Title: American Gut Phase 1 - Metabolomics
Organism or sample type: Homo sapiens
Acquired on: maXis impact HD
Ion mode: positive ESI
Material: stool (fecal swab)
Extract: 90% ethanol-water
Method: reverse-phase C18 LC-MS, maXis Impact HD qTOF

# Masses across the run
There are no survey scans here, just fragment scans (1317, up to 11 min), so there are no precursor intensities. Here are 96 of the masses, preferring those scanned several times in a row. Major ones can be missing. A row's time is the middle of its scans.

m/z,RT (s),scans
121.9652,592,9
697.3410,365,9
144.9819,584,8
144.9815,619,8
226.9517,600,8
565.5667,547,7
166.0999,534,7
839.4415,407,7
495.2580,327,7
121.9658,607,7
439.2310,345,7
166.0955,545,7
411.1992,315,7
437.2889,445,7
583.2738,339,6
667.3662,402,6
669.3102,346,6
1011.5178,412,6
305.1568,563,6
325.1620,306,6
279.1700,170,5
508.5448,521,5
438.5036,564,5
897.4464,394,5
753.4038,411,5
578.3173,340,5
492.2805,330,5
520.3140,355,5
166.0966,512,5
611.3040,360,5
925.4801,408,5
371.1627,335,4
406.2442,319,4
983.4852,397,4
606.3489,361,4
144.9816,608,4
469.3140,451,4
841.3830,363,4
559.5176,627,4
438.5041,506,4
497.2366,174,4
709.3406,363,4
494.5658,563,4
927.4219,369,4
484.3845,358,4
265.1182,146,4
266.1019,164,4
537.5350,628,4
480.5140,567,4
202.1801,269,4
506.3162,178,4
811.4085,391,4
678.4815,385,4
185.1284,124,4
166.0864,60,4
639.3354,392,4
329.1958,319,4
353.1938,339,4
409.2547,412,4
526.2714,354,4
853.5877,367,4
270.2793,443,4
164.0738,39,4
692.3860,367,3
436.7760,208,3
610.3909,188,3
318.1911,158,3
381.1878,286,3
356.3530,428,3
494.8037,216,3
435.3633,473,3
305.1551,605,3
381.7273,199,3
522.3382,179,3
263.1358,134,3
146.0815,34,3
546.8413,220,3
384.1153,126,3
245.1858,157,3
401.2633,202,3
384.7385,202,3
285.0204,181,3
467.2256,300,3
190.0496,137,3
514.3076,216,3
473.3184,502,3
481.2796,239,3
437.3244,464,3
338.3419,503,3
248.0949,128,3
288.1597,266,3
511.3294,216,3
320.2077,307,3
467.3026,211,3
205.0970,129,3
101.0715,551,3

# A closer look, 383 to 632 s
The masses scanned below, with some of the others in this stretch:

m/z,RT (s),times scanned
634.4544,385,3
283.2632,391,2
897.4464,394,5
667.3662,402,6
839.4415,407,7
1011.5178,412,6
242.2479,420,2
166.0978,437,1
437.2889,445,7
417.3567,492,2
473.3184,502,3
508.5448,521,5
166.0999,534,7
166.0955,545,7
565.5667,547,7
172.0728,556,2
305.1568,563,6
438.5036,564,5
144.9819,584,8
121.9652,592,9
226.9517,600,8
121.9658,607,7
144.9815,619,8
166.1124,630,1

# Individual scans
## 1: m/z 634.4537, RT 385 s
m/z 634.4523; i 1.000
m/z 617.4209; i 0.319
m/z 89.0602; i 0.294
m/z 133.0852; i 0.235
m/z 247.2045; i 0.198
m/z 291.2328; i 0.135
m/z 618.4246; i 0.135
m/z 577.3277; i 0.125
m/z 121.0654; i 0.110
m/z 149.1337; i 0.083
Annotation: Composition C33H64NO10+; not identified further.
Peak assignments:
634.4523 C33H64NO10+ (precursor)
617.4209 C33H61O10+ loss of NH3
291.2328 C19H31O2+
247.2045 C17H27O+
133.0852 C6H13O3+
121.0654 C8H9O+
89.0602 C4H9O2+

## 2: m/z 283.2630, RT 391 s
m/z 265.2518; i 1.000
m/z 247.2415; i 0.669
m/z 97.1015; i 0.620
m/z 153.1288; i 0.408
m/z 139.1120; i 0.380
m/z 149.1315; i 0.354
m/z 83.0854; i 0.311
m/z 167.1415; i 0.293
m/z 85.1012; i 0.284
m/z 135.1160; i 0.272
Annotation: Composition C18H35O2+; not identified further.
Peak assignments:
265.2518 C18H33O+ loss of H2O
247.2415 C18H31+ loss of 2 H2O
149.1315 C11H17+
139.1120 C9H15O+
135.1160 C10H15+
97.1015 C7H13+
85.1012 C6H13+
83.0854 C6H11+

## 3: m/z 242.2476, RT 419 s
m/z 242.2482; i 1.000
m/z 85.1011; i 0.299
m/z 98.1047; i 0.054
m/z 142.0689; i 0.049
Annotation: Composition C15H32NO+; not identified further.
Peak assignments:
242.2482 C15H32NO+ (precursor)
85.1011 C6H13+

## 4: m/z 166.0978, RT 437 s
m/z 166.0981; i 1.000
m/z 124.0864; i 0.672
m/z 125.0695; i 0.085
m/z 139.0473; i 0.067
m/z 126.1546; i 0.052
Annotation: Likely formula C8H11N3O ([M+H]+, ion C8H12N3O+).
Peak assignments:
166.0981 C8H12N3O+ (precursor)
124.0864 C6H10N3+ loss of C2H2O
Chance of each structure for C8H11N3O [M+H]+:
CC(=O)Nc1cc(C)cc(N)n1 (in silico) 10%
CC(=O)Nc1ccc(C)c(N)n1 (in silico) 3%
CC(=O)Nc1nc(N)ccc1C (in silico) 3%
other 84%

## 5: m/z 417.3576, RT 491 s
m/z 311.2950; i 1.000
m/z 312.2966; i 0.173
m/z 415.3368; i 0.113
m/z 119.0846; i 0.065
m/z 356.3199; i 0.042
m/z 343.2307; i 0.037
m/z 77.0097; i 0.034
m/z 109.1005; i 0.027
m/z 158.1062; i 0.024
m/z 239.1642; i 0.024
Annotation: Likely formula C24H48O5 ([M+H]+, ion C24H49O5+).
Peak assignments:
311.2950 C20H39O2+
119.0846 C9H11+
Chance of each structure for C24H48O5 [M+H]+:
2-[2-(2-hydroxyethoxy)ethoxy]ethyl octadecanoate, CCCCCCCCCCCCCCCCCC(=O)OCCOCCOCCO 49%
2-[2-(2-hydroxyethoxy)ethoxy]ethyl 16-methylheptadecanoate, CC(C)CCCCCCCCCCCCCCC(=O)OCCOCCOCCO 4%
other 47%

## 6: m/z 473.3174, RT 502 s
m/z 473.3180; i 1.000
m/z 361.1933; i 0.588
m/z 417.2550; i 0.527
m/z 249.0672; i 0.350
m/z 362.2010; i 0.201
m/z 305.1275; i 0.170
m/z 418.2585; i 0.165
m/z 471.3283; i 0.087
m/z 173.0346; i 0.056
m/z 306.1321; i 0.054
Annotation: Likely formula C29H45O3P ([M+H]+, ion C29H46O3P+).
Peak assignments:
473.3180 C29H46O3P+ (precursor)
417.2550 C25H38O3P+ loss of C4H8
362.2010 C21H31O3P+•
361.1933 C21H30O3P+
249.0672 C13H14O3P+
Chance of each structure for C29H45O3P [M+H]+:
CC(C)(C)c1ccc(OP(C)(=O)Oc2ccc(C(C)(C)C)cc2C(C)(C)C)c(C(C)(C)C)c1 25%
bis(2,4-ditert-butylphenyl) methyl phosphite, COP(Oc1ccc(C(C)(C)C)cc1C(C)(C)C)Oc1ccc(C(C)(C)C)cc1C(C)(C)C 14%
Cc1cc(C(C)(C)C)c(OP(O)Oc2ccc(C(C)(C)C)cc2C(C)(C)C)c(C(C)(C)C)c1 11%
other 50%

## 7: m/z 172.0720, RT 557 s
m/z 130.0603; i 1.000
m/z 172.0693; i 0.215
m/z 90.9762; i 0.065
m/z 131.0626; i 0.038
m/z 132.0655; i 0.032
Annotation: Likely formula C6H9N3O3 ([M+H]+, ion C6H10N3O3+).
Peak assignments:
172.0693 C6H10N3O3+ (precursor)
130.0603 C4H8N3O2+ loss of C2H2O

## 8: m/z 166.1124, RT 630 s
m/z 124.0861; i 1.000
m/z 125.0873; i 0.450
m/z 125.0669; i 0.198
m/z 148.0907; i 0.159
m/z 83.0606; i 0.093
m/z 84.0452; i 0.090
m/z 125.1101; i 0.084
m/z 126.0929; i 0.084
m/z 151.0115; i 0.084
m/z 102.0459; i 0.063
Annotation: No formula scored well. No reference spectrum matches.

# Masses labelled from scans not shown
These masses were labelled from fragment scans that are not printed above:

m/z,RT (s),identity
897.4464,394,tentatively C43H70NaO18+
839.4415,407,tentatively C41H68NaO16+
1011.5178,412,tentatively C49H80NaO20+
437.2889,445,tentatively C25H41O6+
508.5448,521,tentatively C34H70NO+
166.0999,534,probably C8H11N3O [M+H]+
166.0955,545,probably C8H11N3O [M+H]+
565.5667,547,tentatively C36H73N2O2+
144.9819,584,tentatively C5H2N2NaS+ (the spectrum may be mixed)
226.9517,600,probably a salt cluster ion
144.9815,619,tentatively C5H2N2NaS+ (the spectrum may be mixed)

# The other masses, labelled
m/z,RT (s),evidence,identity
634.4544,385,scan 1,"C33H64NO10+, in a PEG-type series, so probably a contaminant"
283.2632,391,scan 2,C18H35O2+
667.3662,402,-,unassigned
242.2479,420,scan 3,C15H32NO+
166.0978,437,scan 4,probably C8H11N3O [M+H]+
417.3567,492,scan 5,probably C24H48O5 [M+H]+
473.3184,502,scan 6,probably C29H45O3P [M+H]+
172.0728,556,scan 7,probably C6H9N3O3 [M+H]+
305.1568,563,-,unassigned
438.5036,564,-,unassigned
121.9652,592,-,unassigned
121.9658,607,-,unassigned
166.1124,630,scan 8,unassigned